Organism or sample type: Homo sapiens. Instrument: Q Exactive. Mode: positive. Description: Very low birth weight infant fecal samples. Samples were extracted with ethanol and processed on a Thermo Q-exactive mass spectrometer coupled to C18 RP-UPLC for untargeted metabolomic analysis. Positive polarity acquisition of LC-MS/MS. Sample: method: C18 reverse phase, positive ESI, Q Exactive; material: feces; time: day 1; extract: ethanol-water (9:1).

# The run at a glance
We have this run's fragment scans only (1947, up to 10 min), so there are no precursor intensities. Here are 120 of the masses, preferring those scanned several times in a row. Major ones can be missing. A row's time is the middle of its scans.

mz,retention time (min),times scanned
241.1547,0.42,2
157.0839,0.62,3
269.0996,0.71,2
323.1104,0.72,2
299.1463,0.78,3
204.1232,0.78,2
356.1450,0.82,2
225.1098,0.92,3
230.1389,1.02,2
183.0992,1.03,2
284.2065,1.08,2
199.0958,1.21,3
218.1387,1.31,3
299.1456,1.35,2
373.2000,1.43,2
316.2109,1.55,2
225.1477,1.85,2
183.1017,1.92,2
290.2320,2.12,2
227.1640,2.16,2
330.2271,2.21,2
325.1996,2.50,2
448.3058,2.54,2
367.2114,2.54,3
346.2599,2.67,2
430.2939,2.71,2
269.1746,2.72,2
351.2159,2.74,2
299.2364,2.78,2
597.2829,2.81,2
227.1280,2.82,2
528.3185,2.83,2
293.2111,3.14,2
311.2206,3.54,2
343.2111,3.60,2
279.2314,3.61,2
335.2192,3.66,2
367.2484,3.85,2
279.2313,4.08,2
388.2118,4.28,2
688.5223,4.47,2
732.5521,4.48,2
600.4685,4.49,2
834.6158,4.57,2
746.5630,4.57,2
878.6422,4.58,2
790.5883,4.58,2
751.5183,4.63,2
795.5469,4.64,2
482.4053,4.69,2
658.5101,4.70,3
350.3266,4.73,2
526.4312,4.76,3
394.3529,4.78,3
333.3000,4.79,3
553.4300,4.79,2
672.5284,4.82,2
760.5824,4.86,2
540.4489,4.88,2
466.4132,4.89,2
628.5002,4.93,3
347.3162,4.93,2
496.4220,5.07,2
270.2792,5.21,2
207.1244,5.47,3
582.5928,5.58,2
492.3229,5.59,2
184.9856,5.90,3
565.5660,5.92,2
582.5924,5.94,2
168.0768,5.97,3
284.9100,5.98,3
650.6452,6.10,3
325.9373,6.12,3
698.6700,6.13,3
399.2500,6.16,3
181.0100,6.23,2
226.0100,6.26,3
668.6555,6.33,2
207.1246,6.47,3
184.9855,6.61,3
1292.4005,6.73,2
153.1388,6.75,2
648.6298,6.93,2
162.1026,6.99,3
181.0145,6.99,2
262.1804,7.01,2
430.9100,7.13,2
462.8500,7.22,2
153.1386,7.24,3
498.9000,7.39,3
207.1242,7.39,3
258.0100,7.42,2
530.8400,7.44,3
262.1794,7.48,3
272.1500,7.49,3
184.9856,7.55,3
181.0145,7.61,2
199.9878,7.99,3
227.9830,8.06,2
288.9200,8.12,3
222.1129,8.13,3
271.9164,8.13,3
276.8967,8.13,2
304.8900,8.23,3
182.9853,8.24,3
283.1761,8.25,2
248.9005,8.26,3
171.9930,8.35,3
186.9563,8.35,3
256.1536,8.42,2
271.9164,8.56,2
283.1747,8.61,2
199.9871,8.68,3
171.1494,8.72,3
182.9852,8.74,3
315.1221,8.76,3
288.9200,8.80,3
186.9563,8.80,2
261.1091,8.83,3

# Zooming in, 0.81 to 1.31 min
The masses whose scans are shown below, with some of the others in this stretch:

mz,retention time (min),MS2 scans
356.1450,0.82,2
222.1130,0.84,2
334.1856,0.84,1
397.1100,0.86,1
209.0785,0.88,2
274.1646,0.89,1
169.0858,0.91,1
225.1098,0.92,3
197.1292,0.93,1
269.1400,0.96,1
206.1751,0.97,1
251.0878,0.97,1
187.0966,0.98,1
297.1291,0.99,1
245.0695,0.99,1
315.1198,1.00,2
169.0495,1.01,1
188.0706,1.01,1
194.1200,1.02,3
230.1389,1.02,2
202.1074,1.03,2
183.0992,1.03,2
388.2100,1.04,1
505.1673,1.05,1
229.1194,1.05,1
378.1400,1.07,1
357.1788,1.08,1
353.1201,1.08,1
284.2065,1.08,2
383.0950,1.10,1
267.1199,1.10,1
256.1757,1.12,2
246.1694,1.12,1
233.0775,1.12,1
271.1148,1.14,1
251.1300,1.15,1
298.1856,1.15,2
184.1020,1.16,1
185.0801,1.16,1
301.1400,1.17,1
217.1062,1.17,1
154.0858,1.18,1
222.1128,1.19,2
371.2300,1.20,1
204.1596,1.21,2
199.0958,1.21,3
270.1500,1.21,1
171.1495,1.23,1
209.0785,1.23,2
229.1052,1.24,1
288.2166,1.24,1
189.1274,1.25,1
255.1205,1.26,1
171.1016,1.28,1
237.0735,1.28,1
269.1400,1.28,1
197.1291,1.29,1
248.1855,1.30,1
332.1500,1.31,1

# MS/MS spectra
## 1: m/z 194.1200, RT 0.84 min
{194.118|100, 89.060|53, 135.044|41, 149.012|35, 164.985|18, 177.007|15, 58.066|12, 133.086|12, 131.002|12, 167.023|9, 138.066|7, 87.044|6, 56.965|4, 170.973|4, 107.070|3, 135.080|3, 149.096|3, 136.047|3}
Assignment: C11H16NO2+; most likely C11H15NO2 as [M+H]+. No structure assigned.
Peak assignments:
  58.066: C3H8N+
  87.044: C4H7O2+
  135.044: C8H7O2+ (loss of C3H9N)
  135.080: C9H11O+ (loss of C2H5NO)
  149.096: C10H13O+ (loss of CH3NO)
  194.118: C11H16NO2+ precursor

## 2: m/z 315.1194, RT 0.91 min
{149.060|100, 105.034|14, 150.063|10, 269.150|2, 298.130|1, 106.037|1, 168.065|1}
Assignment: Formula candidates: C13H19N2O7+, score 0.26.

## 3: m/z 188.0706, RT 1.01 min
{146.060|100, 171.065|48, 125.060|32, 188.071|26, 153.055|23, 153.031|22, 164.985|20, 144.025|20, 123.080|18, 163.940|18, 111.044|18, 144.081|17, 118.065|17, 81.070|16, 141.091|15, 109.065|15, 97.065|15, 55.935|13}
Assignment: Composition C11H10NO2+; not identified further.

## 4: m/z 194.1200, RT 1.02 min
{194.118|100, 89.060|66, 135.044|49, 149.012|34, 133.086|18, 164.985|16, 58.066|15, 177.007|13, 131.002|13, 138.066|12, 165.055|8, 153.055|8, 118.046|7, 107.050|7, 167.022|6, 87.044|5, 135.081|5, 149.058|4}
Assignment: C11H16NO2+; most likely C11H15NO2 as [M+H]+. No structure assigned.
Peak assignments:
  58.066: C3H8N+
  87.044: C4H7O2+
  107.050: C7H7O+ (loss of C4H9NO)
  135.044: C8H7O2+ (loss of C3H9N)
  135.081: C9H11O+ (loss of C2H5NO)
  194.118: C11H16NO2+ precursor

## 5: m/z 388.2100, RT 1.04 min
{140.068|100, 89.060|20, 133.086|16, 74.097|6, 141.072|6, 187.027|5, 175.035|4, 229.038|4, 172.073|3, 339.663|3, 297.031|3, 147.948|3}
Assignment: Tentative composition C22H30NO5+. A better scan would help confirm this. Some main peaks are unassigned, so the spectrum may be mixed.

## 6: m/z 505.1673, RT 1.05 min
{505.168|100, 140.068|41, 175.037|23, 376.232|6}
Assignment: Tentative composition C23H30NaO11+. A better scan would help confirm this.

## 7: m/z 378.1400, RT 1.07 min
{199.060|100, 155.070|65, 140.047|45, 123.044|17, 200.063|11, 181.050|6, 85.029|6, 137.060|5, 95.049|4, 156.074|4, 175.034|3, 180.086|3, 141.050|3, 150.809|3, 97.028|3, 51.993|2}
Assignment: Glucosyringic acid, COc1cc(C(=O)O)cc(OC)c1OC1OC(CO)C(O)C(O)C1O or a close isomer (C15H20O10, [M+NH4]+). Class: Tannins.
Possible structures for C15H20O10 [M+NH4]+ (probability):
  0.40 Glucosyringic acid, COc1cc(C(=O)O)cc(OC)c1OC1OC(CO)C(O)C(O)C1O
  0.12 Benzoic acid + 1O, 2MeO, O-Hex, COc1cc(C(=O)OC2OC(CO)C(O)C(O)C2O)cc(OC)c1O
  0.48 other
Peak assignments:
  85.029: C4H5O2+
  95.049: C6H7O+
  123.044: C7H7O2+
  137.060: C8H9O2+
  140.047: C7H8O3+•
  155.070: C8H11O3+
  181.050: C9H9O4+
  199.060: C9H11O5+

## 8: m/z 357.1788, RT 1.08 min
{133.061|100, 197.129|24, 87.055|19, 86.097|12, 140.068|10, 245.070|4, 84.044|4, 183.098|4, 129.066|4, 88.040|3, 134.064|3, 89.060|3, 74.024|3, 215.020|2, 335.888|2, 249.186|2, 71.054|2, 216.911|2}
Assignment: C15H25N4O6+; most likely C15H24N4O6 as [M+H]+. No structure assigned.
Possible structures for C15H24N4O6 [M+H]+ (probability):
  0.06 CC(C)CC(NC(=O)C1CCC(=O)N1)C(=O)NC(CC(N)=O)C(=O)O (in silico)
  0.05 CCC(C)C(NC(=O)C1CCC(=O)N1)C(=O)NC(CC(N)=O)C(=O)O (in silico)
  0.89 other
Peak assignments:
  86.097: C5H12N+
  87.055: C3H7N2O+
  133.061: C4H9N2O3+
  197.129: C10H17N2O2+

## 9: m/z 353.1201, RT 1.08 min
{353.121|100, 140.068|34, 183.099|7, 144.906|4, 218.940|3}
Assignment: Tentative composition C15H22NaO8+. A better scan would help confirm this.

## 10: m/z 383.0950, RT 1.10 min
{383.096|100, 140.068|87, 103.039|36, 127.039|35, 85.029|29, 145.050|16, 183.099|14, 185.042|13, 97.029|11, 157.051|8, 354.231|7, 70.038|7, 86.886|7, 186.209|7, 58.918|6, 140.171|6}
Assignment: Appears at about the same time as scan 7, and the two masses fit one molecule, C15H20O10, as [M+NH4]+ there and [M+Na]+ here. That would make the ion C15H20NaO10+.
Possible structures for C15H20O10 [M+Na]+ (probability):
  0.06 Glucosyringic acid, COc1cc(C(=O)O)cc(OC)c1OC1OC(CO)C(O)C(O)C1O
  0.04 Benzoic acid + 1O, 2MeO, O-Hex, COc1cc(C(=O)OC2OC(CO)C(O)C(O)C2O)cc(OC)c1O
  0.90 other
Peak assignments:
  85.029: C4H5O2+
  97.029: C5H5O2+
  103.039: C4H7O3+
  127.039: C6H7O3+
  145.050: C6H9O4+
  157.051: C7H9O4+
  183.099: C8H16NaO3+
  185.042: C6H10NaO5+
  383.096: C15H20NaO10+ precursor

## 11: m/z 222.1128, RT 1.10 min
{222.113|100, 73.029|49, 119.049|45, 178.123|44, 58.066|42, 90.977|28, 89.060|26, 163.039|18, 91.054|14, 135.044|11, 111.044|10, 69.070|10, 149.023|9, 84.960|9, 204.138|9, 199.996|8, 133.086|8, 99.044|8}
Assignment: Tentative composition C12H16NO3+.
Peak assignments:
  58.066: C3H8N+
  69.070: C5H9+
  73.029: C3H5O2+
  91.054: C7H7+
  99.044: C5H7O2+
  111.044: C6H7O2+
  119.049: C8H7O+
  135.044: C8H7O2+ (loss of C4H9NO)
  149.023: C8H5O3+ (loss of C4H11N)
  163.039: C9H7O3+ (loss of C3H9N)
  178.123: C11H16NO+ (loss of CO2)
  222.113: C12H16NO3+ precursor

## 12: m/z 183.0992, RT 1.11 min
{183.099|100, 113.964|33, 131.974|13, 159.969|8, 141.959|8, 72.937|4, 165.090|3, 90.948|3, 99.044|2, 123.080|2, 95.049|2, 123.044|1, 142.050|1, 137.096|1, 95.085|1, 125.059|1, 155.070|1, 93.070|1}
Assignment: Composition C6H11N6O+; not identified further. A better scan would help confirm this.

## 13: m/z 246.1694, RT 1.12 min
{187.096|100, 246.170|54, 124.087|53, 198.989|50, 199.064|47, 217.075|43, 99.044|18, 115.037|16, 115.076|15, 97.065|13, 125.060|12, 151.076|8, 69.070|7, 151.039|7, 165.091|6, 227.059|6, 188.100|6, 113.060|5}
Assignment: C12H24NO4+; most likely C12H24NO4 as [M]+. No structure assigned.

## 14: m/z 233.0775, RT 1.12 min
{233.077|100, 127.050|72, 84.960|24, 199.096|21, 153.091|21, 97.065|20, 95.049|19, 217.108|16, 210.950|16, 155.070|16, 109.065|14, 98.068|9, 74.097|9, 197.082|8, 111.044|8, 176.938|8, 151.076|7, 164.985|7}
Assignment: Tentative composition C11H14NaO4+. A better scan would help confirm this.

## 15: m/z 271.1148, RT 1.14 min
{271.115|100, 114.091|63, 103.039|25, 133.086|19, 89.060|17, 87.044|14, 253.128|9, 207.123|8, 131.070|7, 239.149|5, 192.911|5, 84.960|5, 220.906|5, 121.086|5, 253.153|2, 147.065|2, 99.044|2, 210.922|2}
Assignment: Tentative composition C11H20NaO6+. A better scan would help confirm this.
Peak assignments:
  87.044: C4H7O2+
  89.060: C4H9O2+
  103.039: C4H7O3+
  121.086: C5H13O3+
  131.070: C6H11O3+
  133.086: C6H13O3+
  207.123: C9H19O5+ (loss of C2HNaO)
  271.115: C11H20NaO6+ precursor

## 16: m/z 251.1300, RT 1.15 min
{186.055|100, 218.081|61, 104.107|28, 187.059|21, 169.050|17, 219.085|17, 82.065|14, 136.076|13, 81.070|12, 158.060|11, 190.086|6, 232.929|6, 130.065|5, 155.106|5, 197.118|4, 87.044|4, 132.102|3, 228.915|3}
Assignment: Small ions: 130.065 C9H8N+, 82.065 C5H8N+, 81.070 C6H9+.

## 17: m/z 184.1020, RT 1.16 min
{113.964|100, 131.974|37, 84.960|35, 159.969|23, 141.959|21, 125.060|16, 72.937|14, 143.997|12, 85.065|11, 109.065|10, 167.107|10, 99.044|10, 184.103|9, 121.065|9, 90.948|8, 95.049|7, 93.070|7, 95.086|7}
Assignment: Tentative composition C6H11N6O+. The selected precursor is its M+1 isotope peak.

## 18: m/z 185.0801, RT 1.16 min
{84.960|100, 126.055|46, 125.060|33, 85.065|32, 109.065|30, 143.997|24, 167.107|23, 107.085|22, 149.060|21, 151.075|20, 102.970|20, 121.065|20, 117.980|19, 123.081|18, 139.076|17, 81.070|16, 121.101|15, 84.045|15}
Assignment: C9H13O4+; most likely C9H12O4 as [M+H]+. No structure assigned.

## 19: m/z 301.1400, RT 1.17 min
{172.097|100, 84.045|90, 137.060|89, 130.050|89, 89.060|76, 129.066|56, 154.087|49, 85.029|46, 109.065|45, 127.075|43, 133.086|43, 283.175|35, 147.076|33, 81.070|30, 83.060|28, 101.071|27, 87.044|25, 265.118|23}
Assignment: C13H21N2O6+; most likely C13H20N2O6 as [M+H]+. No structure assigned. Class: Carboxylic acids and derivatives.
Peak assignments:
  81.070: C6H9+
  83.060: C4H7N2+
  84.045: C4H6NO+
  85.029: C4H5O2+
  87.044: C4H7O2+
  89.060: C4H9O2+
  101.071: C4H9N2O+
  109.065: C7H9O+
  127.075: C7H11O2+
  129.066: C5H9N2O2+
  130.050: C5H8NO3+
  133.086: C6H13O3+
  137.060: C8H9O2+
  147.076: C5H11N2O3+
  154.087: C8H12NO2+
  172.097: C8H14NO3+
  265.118: C13H17N2O4+ (loss of 2 H2O)

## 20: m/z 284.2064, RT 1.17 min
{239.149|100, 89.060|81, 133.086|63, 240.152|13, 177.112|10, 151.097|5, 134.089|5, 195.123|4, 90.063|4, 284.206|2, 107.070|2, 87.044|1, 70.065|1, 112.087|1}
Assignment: Tentatively 3,6,9,12,15-Pentaoxaheptadecan-1-ol, CCOCCOCCOCCOCCOCCO (C12H26O6, [M+NH4]+). Class: Organooxygen compounds.
Possible structures for C12H26O6 [M+NH4]+ (probability):
  0.55 3,6,9,12,15-Pentaoxaheptadecan-1-ol, CCOCCOCCOCCOCCOCCO
  0.45 other
Peak assignments:
  89.060: C4H9O2+
  133.086: C6H13O3+
  151.097: C6H15O4+
  195.123: C8H19O5+ (loss of C4H11NO)
  239.149: C10H23O6+ (loss of C2H7N)
  284.206: C12H30NO6+ precursor

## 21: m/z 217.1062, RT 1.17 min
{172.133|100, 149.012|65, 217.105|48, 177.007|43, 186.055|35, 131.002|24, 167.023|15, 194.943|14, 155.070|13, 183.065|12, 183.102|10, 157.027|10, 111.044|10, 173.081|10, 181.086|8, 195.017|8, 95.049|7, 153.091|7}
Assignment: Tentative composition C9H14N4NaO+. A better scan would help confirm this. Some main peaks are unassigned, so the spectrum may be mixed.

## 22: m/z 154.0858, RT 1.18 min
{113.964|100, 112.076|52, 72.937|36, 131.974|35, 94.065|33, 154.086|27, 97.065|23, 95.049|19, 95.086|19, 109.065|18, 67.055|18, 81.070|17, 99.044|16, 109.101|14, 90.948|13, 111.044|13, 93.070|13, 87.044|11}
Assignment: Tentative composition C8H12NO2+.
Peak assignments:
  67.055: C5H7+ (loss of C3H5NO2)
  81.070: C6H9+ (loss of C2H3NO2)
  87.044: C4H7O2+ (loss of C4H5N)
  93.070: C7H9+ (loss of CH3NO2)
  94.065: C6H8N+ (loss of C2H4O2)
  95.049: C6H7O+ (loss of C2H5NO)
  95.086: C7H11+ (loss of CHNO2)
  97.065: C6H9O+ (loss of C2H3NO)
  99.044: C5H7O2+ (loss of C3H5N)
  109.065: C7H9O+ (loss of CH3NO)
  111.044: C6H7O2+ (loss of C2H5N)
  112.076: C6H10NO+ (loss of C2H2O)
  154.086: C8H12NO2+ precursor

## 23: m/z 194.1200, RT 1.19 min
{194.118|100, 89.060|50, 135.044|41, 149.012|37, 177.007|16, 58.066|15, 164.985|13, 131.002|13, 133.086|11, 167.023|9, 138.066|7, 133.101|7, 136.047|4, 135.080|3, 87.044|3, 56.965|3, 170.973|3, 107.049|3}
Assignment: C11H16NO2+; most likely C11H15NO2 as [M+H]+. No structure assigned.
Peak assignments:
  58.066: C3H8N+
  87.044: C4H7O2+
  107.049: C7H7O+ (loss of C4H9NO)
  133.101: C10H13+ (loss of CH3NO2)
  135.044: C8H7O2+ (loss of C3H9N)
  135.080: C9H11O+ (loss of C2H5NO)
  194.118: C11H16NO2+ precursor

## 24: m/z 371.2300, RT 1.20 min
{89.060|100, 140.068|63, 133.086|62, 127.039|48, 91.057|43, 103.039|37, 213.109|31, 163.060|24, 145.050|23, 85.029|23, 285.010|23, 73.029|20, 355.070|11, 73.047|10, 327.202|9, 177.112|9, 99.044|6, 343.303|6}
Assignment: Likely Octaethylene glycol, OCCOCCOCCOCCOCCOCCOCCOCCO or a close isomer (C16H34O9, [M+H]+).
Possible structures for C16H34O9 [M+H]+ (probability):
  0.48 Octaethylene glycol, OCCOCCOCCOCCOCCOCCOCCOCCO
  0.52 other
Peak assignments:
  73.029: C3H5O2+
  85.029: C4H5O2+
  89.060: C4H9O2+
  99.044: C5H7O2+
  103.039: C4H7O3+
  127.039: C6H7O3+
  133.086: C6H13O3+
  145.050: C6H9O4+
  163.060: C6H11O5+
  177.112: C8H17O4+
  327.202: C14H31O8+ (loss of C2H4O)

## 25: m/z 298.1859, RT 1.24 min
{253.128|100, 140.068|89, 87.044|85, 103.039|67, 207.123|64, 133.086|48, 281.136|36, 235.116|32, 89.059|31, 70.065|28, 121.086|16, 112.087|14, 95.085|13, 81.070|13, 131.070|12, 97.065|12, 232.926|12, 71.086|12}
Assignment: Composition C12H28NO7+; not identified further. A better scan would help confirm this.
Peak assignments:
  71.086: C5H11+
  81.070: C6H9+
  87.044: C4H7O2+
  89.059: C4H9O2+
  95.085: C7H11+
  97.065: C6H9O+
  103.039: C4H7O3+
  121.086: C5H13O3+
  131.070: C6H11O3+
  133.086: C6H13O3+
  207.123: C9H19O5+ (loss of C3H9NO2)
  253.128: C10H21O7+ (loss of C2H7N)

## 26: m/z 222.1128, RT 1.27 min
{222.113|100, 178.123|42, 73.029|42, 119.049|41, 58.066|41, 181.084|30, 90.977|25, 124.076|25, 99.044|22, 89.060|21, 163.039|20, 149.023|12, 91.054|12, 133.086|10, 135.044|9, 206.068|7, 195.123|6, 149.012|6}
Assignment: Tentative composition C12H16NO3+.
Peak assignments:
  58.066: C3H8N+
  73.029: C3H5O2+
  91.054: C7H7+
  99.044: C5H7O2+
  119.049: C8H7O+
  124.076: C7H10NO+ (loss of C5H6O2)
  135.044: C8H7O2+ (loss of C4H9NO)
  149.023: C8H5O3+ (loss of C4H11N)
  163.039: C9H7O3+ (loss of C3H9N)
  178.123: C11H16NO+ (loss of CO2)
  222.113: C12H16NO3+ precursor

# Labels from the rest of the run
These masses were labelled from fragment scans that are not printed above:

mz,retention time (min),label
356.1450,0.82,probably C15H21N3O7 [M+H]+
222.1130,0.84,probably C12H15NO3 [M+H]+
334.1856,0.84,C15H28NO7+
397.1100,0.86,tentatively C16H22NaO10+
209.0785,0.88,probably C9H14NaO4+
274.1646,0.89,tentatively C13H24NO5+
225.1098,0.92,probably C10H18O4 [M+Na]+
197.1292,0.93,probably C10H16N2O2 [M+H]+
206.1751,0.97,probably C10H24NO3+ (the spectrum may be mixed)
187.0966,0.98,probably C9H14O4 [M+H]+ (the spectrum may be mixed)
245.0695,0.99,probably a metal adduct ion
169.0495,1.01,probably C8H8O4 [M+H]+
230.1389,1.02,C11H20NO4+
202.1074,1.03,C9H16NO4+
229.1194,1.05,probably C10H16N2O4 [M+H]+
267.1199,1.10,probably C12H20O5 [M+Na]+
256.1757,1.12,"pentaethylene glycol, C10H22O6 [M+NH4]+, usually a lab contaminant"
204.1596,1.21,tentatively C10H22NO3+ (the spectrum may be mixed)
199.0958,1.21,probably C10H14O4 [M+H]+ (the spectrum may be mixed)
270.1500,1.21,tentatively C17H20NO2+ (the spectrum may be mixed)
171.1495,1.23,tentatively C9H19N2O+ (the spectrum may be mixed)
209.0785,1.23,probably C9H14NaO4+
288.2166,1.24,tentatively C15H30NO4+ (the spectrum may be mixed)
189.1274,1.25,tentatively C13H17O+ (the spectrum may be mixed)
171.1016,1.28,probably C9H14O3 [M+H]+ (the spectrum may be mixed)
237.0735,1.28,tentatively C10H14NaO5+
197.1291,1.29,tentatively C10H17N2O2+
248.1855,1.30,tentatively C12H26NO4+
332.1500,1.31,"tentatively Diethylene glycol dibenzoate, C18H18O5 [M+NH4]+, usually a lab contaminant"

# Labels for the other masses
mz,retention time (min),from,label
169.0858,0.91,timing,probably [M+H-H2O]+ of the molecule that gives 187.0966 (C9H14O4)
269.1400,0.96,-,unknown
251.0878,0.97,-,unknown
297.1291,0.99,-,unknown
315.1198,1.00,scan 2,unknown
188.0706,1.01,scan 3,probably C11H10NO2+
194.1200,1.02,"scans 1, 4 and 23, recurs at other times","probably C11H15NO2 [M+H]+ (perhaps background, or a peak's tail)"
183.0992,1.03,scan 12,probably C6H11N6O+
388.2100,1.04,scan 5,tentatively C22H30NO5+ (the spectrum may be mixed)
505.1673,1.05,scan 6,tentatively C23H30NaO11+
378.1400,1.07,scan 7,"Glucosyringic acid or an isomer, C15H20O10 [M+NH4]+"
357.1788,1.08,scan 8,probably C15H24N4O6 [M+H]+
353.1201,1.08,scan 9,tentatively C15H22NaO8+
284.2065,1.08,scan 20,"tentatively 3,6,9,12,15-Pentaoxaheptadecan-1-ol, C12H26O6 [M+NH4]+, usually a lab contaminant"
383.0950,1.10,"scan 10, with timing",probably [M+Na]+ of the molecule that gives 378.1400 (Glucosyringic acid or an isomer)
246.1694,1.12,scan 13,probably C12H24NO4 [M]+
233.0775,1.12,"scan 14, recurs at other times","tentatively C11H14NaO4+ (perhaps background, or a peak's tail)"
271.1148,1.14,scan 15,tentatively C11H20NaO6+
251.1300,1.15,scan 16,unknown
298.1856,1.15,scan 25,probably C12H28NO7+
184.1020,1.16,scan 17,perhaps an isotope peak of C6H11N6O+
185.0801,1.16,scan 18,probably C9H12O4 [M+H]+
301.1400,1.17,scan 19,probably C13H20N2O6 [M+H]+
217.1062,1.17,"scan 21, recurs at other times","tentatively C9H14N4NaO+ (the spectrum may be mixed) (perhaps background, or a peak's tail)"
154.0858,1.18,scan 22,tentatively C8H12NO2+
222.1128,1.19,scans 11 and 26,tentatively C12H16NO3+
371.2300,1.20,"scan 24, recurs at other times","likely Octaethylene glycol or an isomer, C16H34O9 [M+H]+, usually a lab contaminant (perhaps background, or a peak's tail)"
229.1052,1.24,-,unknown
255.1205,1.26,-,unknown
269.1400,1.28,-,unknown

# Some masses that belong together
- At 0.98 min, 2 masses probably come from one molecule, C9H14O4: 187.0966 [M+H]+ and 169.0858 [M+H-H2O]+.
- At 1.07 min, 2 masses probably come from one molecule, Glucosyringic acid or an isomer (C15H20O10): 378.1400 [M+NH4]+ and 383.0950 [M+Na]+.